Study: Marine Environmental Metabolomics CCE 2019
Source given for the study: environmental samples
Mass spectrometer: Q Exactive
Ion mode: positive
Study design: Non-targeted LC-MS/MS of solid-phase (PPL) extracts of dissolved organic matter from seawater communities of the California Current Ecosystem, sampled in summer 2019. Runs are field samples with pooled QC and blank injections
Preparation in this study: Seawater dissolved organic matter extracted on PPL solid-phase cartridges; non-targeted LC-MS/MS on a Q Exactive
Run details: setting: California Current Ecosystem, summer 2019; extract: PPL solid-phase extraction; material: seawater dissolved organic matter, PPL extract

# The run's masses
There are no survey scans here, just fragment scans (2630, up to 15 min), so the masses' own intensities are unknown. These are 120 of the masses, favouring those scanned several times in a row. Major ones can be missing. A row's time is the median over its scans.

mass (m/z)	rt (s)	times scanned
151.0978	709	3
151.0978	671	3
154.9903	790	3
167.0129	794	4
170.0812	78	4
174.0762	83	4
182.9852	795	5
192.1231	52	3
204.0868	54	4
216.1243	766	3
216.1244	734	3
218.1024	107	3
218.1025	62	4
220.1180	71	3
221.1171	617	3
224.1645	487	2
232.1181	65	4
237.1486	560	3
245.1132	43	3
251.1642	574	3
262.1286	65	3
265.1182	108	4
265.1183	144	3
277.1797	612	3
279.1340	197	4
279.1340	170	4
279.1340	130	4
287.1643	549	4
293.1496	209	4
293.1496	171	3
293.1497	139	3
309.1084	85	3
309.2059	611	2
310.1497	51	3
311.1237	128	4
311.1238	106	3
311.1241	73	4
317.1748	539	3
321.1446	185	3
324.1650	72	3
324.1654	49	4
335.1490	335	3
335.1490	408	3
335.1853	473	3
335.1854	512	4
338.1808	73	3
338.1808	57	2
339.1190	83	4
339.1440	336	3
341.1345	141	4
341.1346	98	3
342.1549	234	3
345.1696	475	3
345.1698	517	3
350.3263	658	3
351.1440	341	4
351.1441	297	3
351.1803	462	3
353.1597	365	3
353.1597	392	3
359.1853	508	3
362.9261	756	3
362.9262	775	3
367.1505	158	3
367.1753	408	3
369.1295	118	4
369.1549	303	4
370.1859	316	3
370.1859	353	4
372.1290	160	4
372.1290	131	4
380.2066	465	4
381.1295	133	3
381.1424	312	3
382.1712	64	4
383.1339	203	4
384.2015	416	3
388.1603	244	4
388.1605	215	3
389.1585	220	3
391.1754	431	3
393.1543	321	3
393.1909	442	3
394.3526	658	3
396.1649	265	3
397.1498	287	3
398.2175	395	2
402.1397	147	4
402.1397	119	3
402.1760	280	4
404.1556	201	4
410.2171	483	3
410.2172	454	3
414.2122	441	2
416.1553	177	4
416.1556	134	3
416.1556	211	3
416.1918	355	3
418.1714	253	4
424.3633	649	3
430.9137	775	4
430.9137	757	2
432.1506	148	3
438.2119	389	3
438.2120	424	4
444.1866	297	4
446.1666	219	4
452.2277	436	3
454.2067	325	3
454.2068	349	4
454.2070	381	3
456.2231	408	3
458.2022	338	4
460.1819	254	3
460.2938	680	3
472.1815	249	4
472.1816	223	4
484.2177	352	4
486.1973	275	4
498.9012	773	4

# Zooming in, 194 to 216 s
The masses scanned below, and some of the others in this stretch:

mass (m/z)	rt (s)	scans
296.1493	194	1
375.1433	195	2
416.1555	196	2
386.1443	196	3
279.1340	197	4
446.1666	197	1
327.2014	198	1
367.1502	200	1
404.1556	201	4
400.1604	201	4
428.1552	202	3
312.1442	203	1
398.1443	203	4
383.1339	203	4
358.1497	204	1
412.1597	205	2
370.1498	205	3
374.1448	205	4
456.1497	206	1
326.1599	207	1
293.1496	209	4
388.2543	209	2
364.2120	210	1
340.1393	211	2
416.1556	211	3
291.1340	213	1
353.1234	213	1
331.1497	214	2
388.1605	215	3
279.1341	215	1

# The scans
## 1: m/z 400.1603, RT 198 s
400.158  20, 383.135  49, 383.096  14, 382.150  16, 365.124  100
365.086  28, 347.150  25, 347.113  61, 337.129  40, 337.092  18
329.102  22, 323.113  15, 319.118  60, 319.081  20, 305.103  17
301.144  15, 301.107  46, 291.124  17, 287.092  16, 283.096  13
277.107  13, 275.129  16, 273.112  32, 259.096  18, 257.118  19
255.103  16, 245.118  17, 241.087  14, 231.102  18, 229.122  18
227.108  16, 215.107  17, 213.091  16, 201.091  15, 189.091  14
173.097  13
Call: Ion formula C18H26NO9+; adduct and structure open. Confidence 1.00.
Peak formulas, by exact mass:
- m/z 400.158 precursor
- m/z 383.135 C18H23O9+ (NH3 lost)
- m/z 382.150 C18H24NO8+ (H2O lost)
- m/z 365.124 C18H21O8+ (H2O + NH3 lost)
- m/z 347.113 C18H19O7+ (2 H2O + NH3 lost)
- m/z 337.129 C17H21O7+ (CH5NO2 lost)
- m/z 329.102 C18H17O6+
- m/z 323.113 C16H19O7+ (C2H7NO2 lost)
- m/z 319.118 C17H19O6+
- m/z 319.081 C16H15O7+
- m/z 305.103 C16H17O6+
- m/z 301.107 C17H17O5+
- m/z 291.124 C16H19O5+
- m/z 287.092 C16H15O5+
- m/z 277.107 C15H17O5+
- m/z 275.129 C16H19O4+
- m/z 273.112 C16H17O4+
- m/z 257.118 C16H17O3+
- m/z 255.103 C16H15O3+
- m/z 245.118 C15H17O3+
- m/z 241.087 C15H13O3+
- m/z 231.102 C14H15O3+
- m/z 229.122 C15H17O2+
- m/z 227.108 C15H15O2+
- m/z 215.107 C14H15O2+
- m/z 213.091 C14H13O2+
- m/z 201.091 C13H13O2+
- m/z 189.091 C12H13O2+

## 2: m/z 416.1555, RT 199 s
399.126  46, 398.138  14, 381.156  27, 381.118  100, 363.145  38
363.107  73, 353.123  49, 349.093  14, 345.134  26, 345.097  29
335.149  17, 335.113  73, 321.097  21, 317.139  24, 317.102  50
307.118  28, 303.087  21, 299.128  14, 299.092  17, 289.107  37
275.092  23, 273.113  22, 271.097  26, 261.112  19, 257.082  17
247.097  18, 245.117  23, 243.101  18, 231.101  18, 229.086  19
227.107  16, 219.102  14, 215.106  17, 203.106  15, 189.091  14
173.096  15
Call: C18H26NO10+; most likely C18H22O10 as [M+NH4]+. No structure assigned. Confidence 0.99.
Peak formulas, by exact mass:
- m/z 381.118 C18H21O9+ (H2O + NH3 lost)
- m/z 353.123 C17H21O8+ (CH5NO2 lost)
- m/z 349.093 C17H17O8+
- m/z 335.113 C17H19O7+
- m/z 321.097 C16H17O7+
- m/z 317.102 C17H17O6+
- m/z 307.118 C16H19O6+
- m/z 303.087 C16H15O6+
- m/z 299.092 C17H15O5+
- m/z 289.107 C16H17O5+
- m/z 275.092 C15H15O5+
- m/z 273.113 C16H17O4+
- m/z 271.097 C16H15O4+
- m/z 257.082 C15H13O4+
- m/z 247.097 C14H15O4+
- m/z 245.117 C15H17O3+
- m/z 227.107 C15H15O2+
- m/z 219.102 C13H15O3+
- m/z 203.106 C13H15O2+
- m/z 189.091 C12H13O2+

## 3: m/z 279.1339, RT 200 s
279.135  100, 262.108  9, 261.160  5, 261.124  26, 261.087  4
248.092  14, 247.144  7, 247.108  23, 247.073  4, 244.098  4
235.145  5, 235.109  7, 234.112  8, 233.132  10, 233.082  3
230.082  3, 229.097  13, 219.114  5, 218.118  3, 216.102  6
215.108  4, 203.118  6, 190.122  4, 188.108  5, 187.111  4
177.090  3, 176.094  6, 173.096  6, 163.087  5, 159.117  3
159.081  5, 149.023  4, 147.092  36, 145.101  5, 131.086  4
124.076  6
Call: Ion formula C14H19N2O4+; adduct and structure open. Confidence 0.95.
Peak formulas, by exact mass:
- m/z 279.135 precursor
- m/z 262.108 C14H16NO4+ (NH3 lost)
- m/z 261.124 C14H17N2O3+ (H2O lost)
- m/z 248.092 C13H14NO4+ (CH5N lost)
- m/z 247.108 C13H15N2O3+ (CH4O lost)
- m/z 244.098 C14H14NO3+ (H2O + NH3 lost)
- m/z 235.145 C13H19N2O2+ (CO2 lost)
- m/z 235.109 C12H15N2O3+ (C2H4O lost)
- m/z 234.112 C13H16NO3+ (CH3NO lost)
- m/z 233.082 C13H13O4+ (CH6N2 lost)
- m/z 230.082 C13H12NO3+
- m/z 229.097 C13H13N2O2+
- m/z 219.114 C12H15N2O2+ (C2H4O2 lost)
- m/z 218.118 C13H16NO2+ (CH3NO2 lost)
- m/z 216.102 C13H14NO2+ (CH5NO2 lost)
- m/z 203.118 C12H15N2O+ (C2H4O3 lost)
- m/z 188.108 C12H14NO+ (C2H5NO3 lost)
- m/z 176.094 C10H12N2O+•
- m/z 163.087 C9H11N2O+
- m/z 159.117 C12H15+
- m/z 159.081 C11H11O+
- m/z 149.023 C8H5O3+
- m/z 147.092 C9H11N2+
- m/z 131.086 C10H11+
- m/z 124.076 C7H10NO+

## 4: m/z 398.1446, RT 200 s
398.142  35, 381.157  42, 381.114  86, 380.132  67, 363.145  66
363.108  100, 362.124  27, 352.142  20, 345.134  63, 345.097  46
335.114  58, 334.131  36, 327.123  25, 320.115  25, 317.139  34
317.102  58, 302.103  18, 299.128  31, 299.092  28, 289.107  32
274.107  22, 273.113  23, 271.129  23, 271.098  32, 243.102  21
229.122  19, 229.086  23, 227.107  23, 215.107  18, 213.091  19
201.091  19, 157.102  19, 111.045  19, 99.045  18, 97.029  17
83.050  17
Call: Ion formula C18H24NO9+; adduct and structure open. Confidence 0.95.
Peak formulas, by exact mass:
- m/z 398.142 precursor
- m/z 363.108 C18H19O8+ (H2O + NH3 lost)
- m/z 362.124 C18H20NO7+ (2 H2O lost)
- m/z 345.097 C18H17O7+ (2 H2O + NH3 lost)
- m/z 335.114 C17H19O7+ (CH5NO2 lost)
- m/z 320.115 C16H18NO6+ (C2H6O3 lost)
- m/z 317.102 C17H17O6+
- m/z 302.103 C16H16NO5+
- m/z 299.092 C17H15O5+
- m/z 289.107 C16H17O5+
- m/z 274.107 C15H16NO4+
- m/z 273.113 C16H17O4+
- m/z 271.098 C16H15O4+
- m/z 243.102 C15H15O3+
- m/z 229.086 C14H13O3+
- m/z 227.107 C15H15O2+
- m/z 215.107 C14H15O2+
- m/z 213.091 C14H13O2+
- m/z 201.091 C13H13O2+
- m/z 111.045 C6H7O2+
- m/z 99.045 C5H7O2+
- m/z 97.029 C5H5O2+
- m/z 83.050 C5H7O+

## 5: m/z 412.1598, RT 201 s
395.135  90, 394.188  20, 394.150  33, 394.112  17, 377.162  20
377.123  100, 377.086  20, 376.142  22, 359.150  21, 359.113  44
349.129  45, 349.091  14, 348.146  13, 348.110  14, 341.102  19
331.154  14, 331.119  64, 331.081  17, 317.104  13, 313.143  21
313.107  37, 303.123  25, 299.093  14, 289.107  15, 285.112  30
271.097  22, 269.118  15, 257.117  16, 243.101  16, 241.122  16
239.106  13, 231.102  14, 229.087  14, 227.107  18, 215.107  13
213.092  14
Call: Ion formula C19H26NO9+; adduct and structure open. Confidence 1.00.
Peak formulas, by exact mass:
- m/z 395.135 C19H23O9+ (NH3 lost)
- m/z 394.150 C19H24NO8+ (H2O lost)
- m/z 377.123 C19H21O8+ (H2O + NH3 lost)
- m/z 359.113 C19H19O7+ (2 H2O + NH3 lost)
- m/z 349.129 C18H21O7+ (CH5NO2 lost)
- m/z 348.110 C17H18NO7+
- m/z 331.119 C18H19O6+
- m/z 317.104 C17H17O6+
- m/z 313.107 C18H17O5+
- m/z 303.123 C17H19O5+
- m/z 299.093 C17H15O5+
- m/z 289.107 C16H17O5+
- m/z 285.112 C17H17O4+
- m/z 271.097 C16H15O4+
- m/z 269.118 C17H17O3+
- m/z 241.122 C16H17O2+
- m/z 239.106 C16H15O2+
- m/z 231.102 C14H15O3+
- m/z 229.087 C14H13O3+
- m/z 227.107 C15H15O2+
- m/z 215.107 C14H15O2+
- m/z 213.092 C14H13O2+

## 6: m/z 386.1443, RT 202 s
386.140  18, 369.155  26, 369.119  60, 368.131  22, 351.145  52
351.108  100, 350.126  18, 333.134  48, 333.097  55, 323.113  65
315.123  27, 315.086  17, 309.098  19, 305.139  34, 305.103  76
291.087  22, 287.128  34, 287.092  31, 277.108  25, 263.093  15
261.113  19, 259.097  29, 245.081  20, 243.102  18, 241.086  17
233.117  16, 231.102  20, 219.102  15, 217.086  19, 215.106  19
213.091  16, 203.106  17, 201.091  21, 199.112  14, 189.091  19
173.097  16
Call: Ion formula C17H24NO9+; adduct and structure open. Confidence 1.00.
Peak formulas, by exact mass:
- m/z 369.119 C17H21O9+ (NH3 lost)
- m/z 351.108 C17H19O8+ (H2O + NH3 lost)
- m/z 350.126 C17H20NO7+ (2 H2O lost)
- m/z 333.097 C17H17O7+ (2 H2O + NH3 lost)
- m/z 323.113 C16H19O7+ (CH5NO2 lost)
- m/z 315.086 C17H15O6+
- m/z 309.098 C15H17O7+ (C2H7NO2 lost)
- m/z 305.103 C16H17O6+
- m/z 291.087 C15H15O6+
- m/z 287.092 C16H15O5+
- m/z 277.108 C15H17O5+
- m/z 263.093 C14H15O5+
- m/z 261.113 C15H17O4+
- m/z 259.097 C15H15O4+
- m/z 245.081 C14H13O4+
- m/z 243.102 C15H15O3+
- m/z 241.086 C15H13O3+
- m/z 231.102 C14H15O3+
- m/z 219.102 C13H15O3+
- m/z 217.086 C13H13O3+
- m/z 215.106 C14H15O2+
- m/z 213.091 C14H13O2+
- m/z 201.091 C13H13O2+
- m/z 199.112 C14H15O+
- m/z 189.091 C12H13O2+

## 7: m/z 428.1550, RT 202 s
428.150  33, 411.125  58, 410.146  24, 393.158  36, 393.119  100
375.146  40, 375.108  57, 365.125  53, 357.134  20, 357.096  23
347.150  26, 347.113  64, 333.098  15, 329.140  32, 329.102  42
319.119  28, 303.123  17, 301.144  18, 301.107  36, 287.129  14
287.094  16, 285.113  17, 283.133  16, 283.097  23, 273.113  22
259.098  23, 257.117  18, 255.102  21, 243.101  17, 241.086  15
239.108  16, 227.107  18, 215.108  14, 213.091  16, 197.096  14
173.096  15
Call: Ion formula C19H26NO10+; adduct and structure open. Confidence 0.99.
Peak formulas, by exact mass:
- m/z 410.146 C19H24NO9+ (H2O lost)
- m/z 393.119 C19H21O9+ (H2O + NH3 lost)
- m/z 375.108 C19H19O8+ (2 H2O + NH3 lost)
- m/z 365.125 C18H21O8+ (CH5NO2 lost)
- m/z 347.113 C18H19O7+
- m/z 333.098 C17H17O7+
- m/z 329.102 C18H17O6+
- m/z 319.119 C17H19O6+
- m/z 303.123 C17H19O5+
- m/z 301.144 C18H21O4+
- m/z 301.107 C17H17O5+
- m/z 287.129 C17H19O4+
- m/z 285.113 C17H17O4+
- m/z 283.133 C18H19O3+
- m/z 283.097 C17H15O4+
- m/z 273.113 C16H17O4+
- m/z 259.098 C15H15O4+
- m/z 255.102 C16H15O3+
- m/z 239.108 C16H15O2+
- m/z 227.107 C15H15O2+
- m/z 215.108 C14H15O2+
- m/z 213.091 C14H13O2+
- m/z 197.096 C14H13O+

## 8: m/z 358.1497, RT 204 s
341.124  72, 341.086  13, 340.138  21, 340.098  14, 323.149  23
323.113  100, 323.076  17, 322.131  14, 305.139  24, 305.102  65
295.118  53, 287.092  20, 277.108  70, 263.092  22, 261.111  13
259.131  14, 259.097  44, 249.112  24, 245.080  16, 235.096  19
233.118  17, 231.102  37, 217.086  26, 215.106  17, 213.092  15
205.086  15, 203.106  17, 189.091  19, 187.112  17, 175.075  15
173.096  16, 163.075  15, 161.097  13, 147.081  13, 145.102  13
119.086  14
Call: Ion formula C16H24NO8+; adduct and structure open. Confidence 1.00.
Peak formulas, by exact mass:
- m/z 341.124 C16H21O8+ (NH3 lost)
- m/z 323.113 C16H19O7+ (H2O + NH3 lost)
- m/z 305.102 C16H17O6+ (2 H2O + NH3 lost)
- m/z 295.118 C15H19O6+ (CH5NO2 lost)
- m/z 287.092 C16H15O5+
- m/z 277.108 C15H17O5+
- m/z 263.092 C14H15O5+
- m/z 259.097 C15H15O4+
- m/z 249.112 C14H17O4+
- m/z 233.118 C14H17O3+
- m/z 231.102 C14H15O3+
- m/z 217.086 C13H13O3+
- m/z 215.106 C14H15O2+
- m/z 213.092 C14H13O2+
- m/z 205.086 C12H13O3+
- m/z 203.106 C13H15O2+
- m/z 189.091 C12H13O2+
- m/z 187.112 C13H15O+
- m/z 175.075 C11H11O2+
- m/z 163.075 C10H11O2+
- m/z 161.097 C11H13O+
- m/z 147.081 C10H11O+
- m/z 119.086 C9H11+

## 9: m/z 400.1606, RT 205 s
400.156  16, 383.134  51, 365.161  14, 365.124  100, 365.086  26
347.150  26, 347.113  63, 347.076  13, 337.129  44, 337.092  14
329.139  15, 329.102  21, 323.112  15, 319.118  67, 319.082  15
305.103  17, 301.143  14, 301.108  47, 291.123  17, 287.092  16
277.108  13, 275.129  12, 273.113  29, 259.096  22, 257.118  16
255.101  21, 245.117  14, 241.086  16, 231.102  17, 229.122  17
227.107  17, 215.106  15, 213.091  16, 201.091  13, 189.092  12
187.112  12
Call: C18H26NO9+; most likely C18H22O9 as [M+NH4]+. No structure assigned. Confidence 0.97.
Peak formulas, by exact mass:
- m/z 383.134 C18H23O9+ (NH3 lost)
- m/z 365.124 C18H21O8+ (H2O + NH3 lost)
- m/z 347.113 C18H19O7+ (2 H2O + NH3 lost)
- m/z 337.129 C17H21O7+ (CH5NO2 lost)
- m/z 337.092 C16H17O8+
- m/z 329.102 C18H17O6+
- m/z 319.118 C17H19O6+
- m/z 319.082 C16H15O7+
- m/z 305.103 C16H17O6+
- m/z 301.108 C17H17O5+
- m/z 291.123 C16H19O5+
- m/z 287.092 C16H15O5+
- m/z 277.108 C15H17O5+
- m/z 275.129 C16H19O4+
- m/z 273.113 C16H17O4+
- m/z 259.096 C15H15O4+
- m/z 257.118 C16H17O3+
- m/z 245.117 C15H17O3+
- m/z 241.086 C15H13O3+
- m/z 231.102 C14H15O3+
- m/z 227.107 C15H15O2+
- m/z 215.106 C14H15O2+
- m/z 213.091 C14H13O2+
- m/z 189.092 C12H13O2+
- m/z 187.112 C13H15O+

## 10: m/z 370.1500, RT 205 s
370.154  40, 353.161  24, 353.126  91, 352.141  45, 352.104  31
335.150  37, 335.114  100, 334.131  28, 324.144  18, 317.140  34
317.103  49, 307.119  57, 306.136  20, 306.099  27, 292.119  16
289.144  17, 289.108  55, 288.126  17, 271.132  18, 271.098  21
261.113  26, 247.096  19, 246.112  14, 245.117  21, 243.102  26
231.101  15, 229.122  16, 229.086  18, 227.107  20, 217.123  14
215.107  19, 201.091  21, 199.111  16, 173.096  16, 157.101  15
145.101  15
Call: Ion formula C17H24NO8+; adduct and structure open. Confidence 1.00.
Peak formulas, by exact mass:
- m/z 370.154 precursor
- m/z 352.141 C17H22NO7+ (H2O lost)
- m/z 335.114 C17H19O7+ (H2O + NH3 lost)
- m/z 317.103 C17H17O6+ (2 H2O + NH3 lost)
- m/z 307.119 C16H19O6+ (CH5NO2 lost)
- m/z 306.099 C15H16NO6+
- m/z 292.119 C15H18NO5+ (C2H6O3 lost)
- m/z 289.108 C16H17O5+
- m/z 271.098 C16H15O4+
- m/z 261.113 C15H17O4+
- m/z 246.112 C14H16NO3+
- m/z 245.117 C15H17O3+
- m/z 243.102 C15H15O3+
- m/z 231.101 C14H15O3+
- m/z 229.122 C15H17O2+
- m/z 229.086 C14H13O3+
- m/z 227.107 C15H15O2+
- m/z 217.123 C14H17O2+
- m/z 215.107 C14H15O2+
- m/z 201.091 C13H13O2+

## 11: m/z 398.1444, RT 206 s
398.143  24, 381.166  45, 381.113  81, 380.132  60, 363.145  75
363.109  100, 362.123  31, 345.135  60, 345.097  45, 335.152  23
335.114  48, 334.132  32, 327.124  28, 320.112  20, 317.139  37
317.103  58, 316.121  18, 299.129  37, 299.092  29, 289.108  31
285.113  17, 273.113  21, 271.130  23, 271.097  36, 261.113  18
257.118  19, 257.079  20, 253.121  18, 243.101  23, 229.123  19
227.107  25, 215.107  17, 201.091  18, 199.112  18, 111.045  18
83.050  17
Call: Ion formula C18H24NO9+; adduct and structure open. Confidence 0.95.
Peak formulas, by exact mass:
- m/z 398.143 precursor
- m/z 363.109 C18H19O8+ (H2O + NH3 lost)
- m/z 345.097 C18H17O7+ (2 H2O + NH3 lost)
- m/z 335.114 C17H19O7+ (CH5NO2 lost)
- m/z 320.112 C13H20O9+•
- m/z 317.103 C17H17O6+
- m/z 299.092 C17H15O5+
- m/z 289.108 C16H17O5+
- m/z 285.113 C17H17O4+
- m/z 273.113 C16H17O4+
- m/z 271.097 C16H15O4+
- m/z 261.113 C15H17O4+
- m/z 257.118 C16H17O3+
- m/z 229.123 C15H17O2+
- m/z 227.107 C15H15O2+
- m/z 215.107 C14H15O2+
- m/z 201.091 C13H13O2+
- m/z 199.112 C14H15O+
- m/z 111.045 C6H7O2+
- m/z 83.050 C5H7O+

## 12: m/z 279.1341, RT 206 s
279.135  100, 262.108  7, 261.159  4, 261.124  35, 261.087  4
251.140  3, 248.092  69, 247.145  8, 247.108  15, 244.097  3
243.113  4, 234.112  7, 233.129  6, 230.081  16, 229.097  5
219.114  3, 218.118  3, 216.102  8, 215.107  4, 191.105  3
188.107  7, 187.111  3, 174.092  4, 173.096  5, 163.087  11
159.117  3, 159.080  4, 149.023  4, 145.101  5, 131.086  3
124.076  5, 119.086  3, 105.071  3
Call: Ion formula C14H19N2O4+; adduct and structure open. Confidence 0.95.
Peak formulas, by exact mass:
- m/z 279.135 precursor
- m/z 262.108 C14H16NO4+ (NH3 lost)
- m/z 261.124 C14H17N2O3+ (H2O lost)
- m/z 251.140 C13H19N2O3+ (CO lost)
- m/z 248.092 C13H14NO4+ (CH5N lost)
- m/z 247.108 C13H15N2O3+ (CH4O lost)
- m/z 244.097 C14H14NO3+ (H2O + NH3 lost)
- m/z 243.113 C14H15N2O2+ (2 H2O lost)
- m/z 233.129 C13H17N2O2+ (CH2O2 lost)
- m/z 230.081 C13H12NO3+
- m/z 229.097 C13H13N2O2+
- m/z 219.114 C12H15N2O2+ (C2H4O2 lost)
- m/z 218.118 C13H16NO2+ (CH3NO2 lost)
- m/z 216.102 C13H14NO2+ (CH5NO2 lost)
- m/z 188.107 C12H14NO+ (C2H5NO3 lost)
- m/z 174.092 C11H12NO+
- m/z 163.087 C9H11N2O+
- m/z 159.117 C12H15+
- m/z 159.080 C11H11O+
- m/z 149.023 C8H5O3+
- m/z 131.086 C10H11+
- m/z 124.076 C7H10NO+
- m/z 119.086 C9H11+
- m/z 105.071 C8H9+

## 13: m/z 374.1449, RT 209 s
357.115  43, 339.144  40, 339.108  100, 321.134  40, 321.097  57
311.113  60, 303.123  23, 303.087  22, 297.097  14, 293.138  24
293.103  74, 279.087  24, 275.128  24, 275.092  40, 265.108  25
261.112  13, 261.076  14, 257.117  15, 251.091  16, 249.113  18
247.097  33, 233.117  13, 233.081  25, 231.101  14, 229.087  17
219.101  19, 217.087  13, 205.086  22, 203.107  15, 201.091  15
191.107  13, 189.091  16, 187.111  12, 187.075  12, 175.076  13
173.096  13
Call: C16H24NO9+; most likely C16H20O9 as [M+NH4]+. No structure assigned. Confidence 0.99.
Peak formulas, by exact mass:
- m/z 339.108 C16H19O8+ (H2O + NH3 lost)
- m/z 321.097 C16H17O7+ (2 H2O + NH3 lost)
- m/z 311.113 C15H19O7+ (CH5NO2 lost)
- m/z 303.087 C16H15O6+
- m/z 293.103 C15H17O6+
- m/z 279.087 C14H15O6+
- m/z 275.092 C15H15O5+
- m/z 265.108 C14H17O5+
- m/z 261.112 C15H17O4+
- m/z 251.091 C13H15O5+
- m/z 249.113 C14H17O4+
- m/z 247.097 C14H15O4+
- m/z 233.117 C14H17O3+
- m/z 233.081 C13H13O4+
- m/z 231.101 C14H15O3+
- m/z 229.087 C14H13O3+
- m/z 217.087 C13H13O3+
- m/z 205.086 C12H13O3+
- m/z 203.107 C13H15O2+
- m/z 201.091 C13H13O2+
- m/z 191.107 C12H15O2+
- m/z 189.091 C12H13O2+
- m/z 187.111 C13H15O+
- m/z 187.075 C12H11O2+
- m/z 175.076 C11H11O2+

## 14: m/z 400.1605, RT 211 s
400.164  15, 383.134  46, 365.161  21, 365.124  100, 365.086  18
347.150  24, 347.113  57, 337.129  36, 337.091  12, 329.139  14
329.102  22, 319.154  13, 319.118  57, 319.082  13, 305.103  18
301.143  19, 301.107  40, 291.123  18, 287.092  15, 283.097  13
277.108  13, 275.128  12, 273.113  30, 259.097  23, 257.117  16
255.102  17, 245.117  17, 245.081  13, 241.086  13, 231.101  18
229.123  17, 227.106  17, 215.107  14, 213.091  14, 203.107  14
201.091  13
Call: Ion formula C18H26NO9+; adduct and structure open. Confidence 1.00.
Peak formulas, by exact mass:
- m/z 400.164 precursor
- m/z 383.134 C18H23O9+ (NH3 lost)
- m/z 365.124 C18H21O8+ (H2O + NH3 lost)
- m/z 347.113 C18H19O7+ (2 H2O + NH3 lost)
- m/z 337.129 C17H21O7+ (CH5NO2 lost)
- m/z 319.118 C17H19O6+
- m/z 319.082 C16H15O7+
- m/z 305.103 C16H17O6+
- m/z 301.107 C17H17O5+
- m/z 291.123 C16H19O5+
- m/z 287.092 C16H15O5+
- m/z 283.097 C17H15O4+
- m/z 277.108 C15H17O5+
- m/z 275.128 C16H19O4+
- m/z 273.113 C16H17O4+
- m/z 259.097 C15H15O4+
- m/z 257.117 C16H17O3+
- m/z 255.102 C16H15O3+
- m/z 245.117 C15H17O3+
- m/z 241.086 C15H13O3+
- m/z 231.101 C14H15O3+
- m/z 229.123 C15H17O2+
- m/z 227.106 C15H15O2+
- m/z 215.107 C14H15O2+
- m/z 213.091 C14H13O2+
- m/z 203.107 C13H15O2+
- m/z 201.091 C13H13O2+

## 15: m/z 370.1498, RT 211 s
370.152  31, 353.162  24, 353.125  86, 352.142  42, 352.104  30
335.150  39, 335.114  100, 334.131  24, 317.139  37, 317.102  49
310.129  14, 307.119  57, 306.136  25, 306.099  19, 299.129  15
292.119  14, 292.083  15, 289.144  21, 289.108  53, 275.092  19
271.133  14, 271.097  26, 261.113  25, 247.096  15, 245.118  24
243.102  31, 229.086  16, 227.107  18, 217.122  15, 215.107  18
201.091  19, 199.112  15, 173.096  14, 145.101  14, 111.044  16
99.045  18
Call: Ion formula C17H24NO8+; adduct and structure open. Confidence 1.00.
Peak formulas, by exact mass:
- m/z 370.152 precursor
- m/z 353.125 C17H21O8+ (NH3 lost)
- m/z 335.114 C17H19O7+ (H2O + NH3 lost)
- m/z 334.131 C17H20NO6+ (2 H2O lost)
- m/z 317.102 C17H17O6+ (2 H2O + NH3 lost)
- m/z 310.129 C15H20NO6+ (C2H4O2 lost)
- m/z 307.119 C16H19O6+ (CH5NO2 lost)
- m/z 292.119 C15H18NO5+ (C2H6O3 lost)
- m/z 292.083 C14H14NO6+
- m/z 289.108 C16H17O5+
- m/z 275.092 C15H15O5+
- m/z 271.097 C16H15O4+
- m/z 261.113 C15H17O4+
- m/z 245.118 C15H17O3+
- m/z 243.102 C15H15O3+
- m/z 229.086 C14H13O3+
- m/z 227.107 C15H15O2+
- m/z 215.107 C14H15O2+
- m/z 201.091 C13H13O2+
- m/z 199.112 C14H15O+
- m/z 111.044 C6H7O2+
- m/z 99.045 C5H7O2+

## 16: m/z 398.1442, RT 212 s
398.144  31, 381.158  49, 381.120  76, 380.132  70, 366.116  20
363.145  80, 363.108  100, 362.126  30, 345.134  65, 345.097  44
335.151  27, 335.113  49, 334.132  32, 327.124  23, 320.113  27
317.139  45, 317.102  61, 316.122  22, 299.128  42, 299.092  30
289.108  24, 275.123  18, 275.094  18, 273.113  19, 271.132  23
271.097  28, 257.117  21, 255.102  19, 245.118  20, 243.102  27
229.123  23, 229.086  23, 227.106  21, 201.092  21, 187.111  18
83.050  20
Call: Ion formula C18H24NO9+; adduct and structure open. Confidence 0.95.
Peak formulas, by exact mass:
- m/z 398.144 precursor
- m/z 381.120 C18H21O9+ (NH3 lost)
- m/z 363.108 C18H19O8+ (H2O + NH3 lost)
- m/z 362.126 C18H20NO7+ (2 H2O lost)
- m/z 345.097 C18H17O7+ (2 H2O + NH3 lost)
- m/z 335.113 C17H19O7+ (CH5NO2 lost)
- m/z 317.102 C17H17O6+
- m/z 299.092 C17H15O5+
- m/z 289.108 C16H17O5+
- m/z 273.113 C16H17O4+
- m/z 271.097 C16H15O4+
- m/z 257.117 C16H17O3+
- m/z 255.102 C16H15O3+
- m/z 245.118 C15H17O3+
- m/z 243.102 C15H15O3+
- m/z 229.123 C15H17O2+
- m/z 229.086 C14H13O3+
- m/z 201.092 C13H13O2+
- m/z 83.050 C5H7O+

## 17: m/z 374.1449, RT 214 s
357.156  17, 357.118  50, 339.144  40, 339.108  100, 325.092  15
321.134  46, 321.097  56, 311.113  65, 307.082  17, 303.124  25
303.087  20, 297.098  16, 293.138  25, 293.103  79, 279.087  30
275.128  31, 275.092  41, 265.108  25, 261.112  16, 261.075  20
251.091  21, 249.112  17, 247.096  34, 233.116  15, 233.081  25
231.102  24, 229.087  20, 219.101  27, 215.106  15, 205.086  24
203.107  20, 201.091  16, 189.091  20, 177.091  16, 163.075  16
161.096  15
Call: C16H24NO9+; most likely C16H20O9 as [M+NH4]+. No structure assigned. Confidence 0.99.
Peak formulas, by exact mass:
- m/z 357.118 C16H21O9+ (NH3 lost)
- m/z 339.108 C16H19O8+ (H2O + NH3 lost)
- m/z 325.092 C15H17O8+
- m/z 321.097 C16H17O7+ (2 H2O + NH3 lost)
- m/z 311.113 C15H19O7+ (CH5NO2 lost)
- m/z 307.082 C15H15O7+
- m/z 303.087 C16H15O6+
- m/z 297.098 C14H17O7+ (C2H7NO2 lost)
- m/z 293.103 C15H17O6+
- m/z 279.087 C14H15O6+
- m/z 275.092 C15H15O5+
- m/z 265.108 C14H17O5+
- m/z 261.112 C15H17O4+
- m/z 249.112 C14H17O4+
- m/z 247.096 C14H15O4+
- m/z 233.081 C13H13O4+
- m/z 231.102 C14H15O3+
- m/z 229.087 C14H13O3+
- m/z 219.101 C13H15O3+
- m/z 215.106 C14H15O2+
- m/z 205.086 C12H13O3+
- m/z 203.107 C13H15O2+
- m/z 201.091 C13H13O2+
- m/z 189.091 C12H13O2+
- m/z 177.091 C11H13O2+
- m/z 163.075 C10H11O2+
- m/z 161.096 C11H13O+

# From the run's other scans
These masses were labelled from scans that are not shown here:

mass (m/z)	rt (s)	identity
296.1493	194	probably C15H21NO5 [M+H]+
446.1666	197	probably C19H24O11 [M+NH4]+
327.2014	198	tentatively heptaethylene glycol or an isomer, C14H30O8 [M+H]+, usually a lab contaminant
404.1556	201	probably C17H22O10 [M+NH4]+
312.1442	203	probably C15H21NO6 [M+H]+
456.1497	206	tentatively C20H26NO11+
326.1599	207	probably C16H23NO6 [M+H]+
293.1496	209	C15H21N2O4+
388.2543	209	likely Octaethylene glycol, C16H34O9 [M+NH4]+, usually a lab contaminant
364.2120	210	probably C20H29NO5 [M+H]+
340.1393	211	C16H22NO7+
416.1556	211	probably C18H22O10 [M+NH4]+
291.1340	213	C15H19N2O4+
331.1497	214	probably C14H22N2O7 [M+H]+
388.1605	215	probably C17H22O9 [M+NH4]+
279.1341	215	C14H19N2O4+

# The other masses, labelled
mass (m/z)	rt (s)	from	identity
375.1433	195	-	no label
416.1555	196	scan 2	probably C18H22O10 [M+NH4]+
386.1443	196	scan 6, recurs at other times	C17H24NO9+ (perhaps background, or a peak's tail)
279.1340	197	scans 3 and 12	C14H19N2O4+
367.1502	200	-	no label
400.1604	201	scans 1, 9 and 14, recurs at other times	probably C18H22O9 [M+NH4]+ (perhaps background, or a peak's tail)
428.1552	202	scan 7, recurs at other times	C19H26NO10+ (perhaps background, or a peak's tail)
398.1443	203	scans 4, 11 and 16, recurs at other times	C18H24NO9+ (perhaps background, or a peak's tail)
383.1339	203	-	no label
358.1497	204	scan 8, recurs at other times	C16H24NO8+ (perhaps background, or a peak's tail)
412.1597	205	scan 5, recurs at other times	C19H26NO9+ (perhaps background, or a peak's tail)
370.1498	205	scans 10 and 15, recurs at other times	C17H24NO8+ (perhaps background, or a peak's tail)
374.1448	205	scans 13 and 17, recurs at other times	probably C16H20O9 [M+NH4]+ (perhaps background, or a peak's tail)
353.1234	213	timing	probably [M+H-H2O]+ of the molecule that gives 388.1605 (C17H22O9)

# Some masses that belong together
- At 215 s, 2 masses probably come from one molecule, C17H22O9: 388.1605 [M+NH4]+ and 353.1234 [M+H-H2O]+.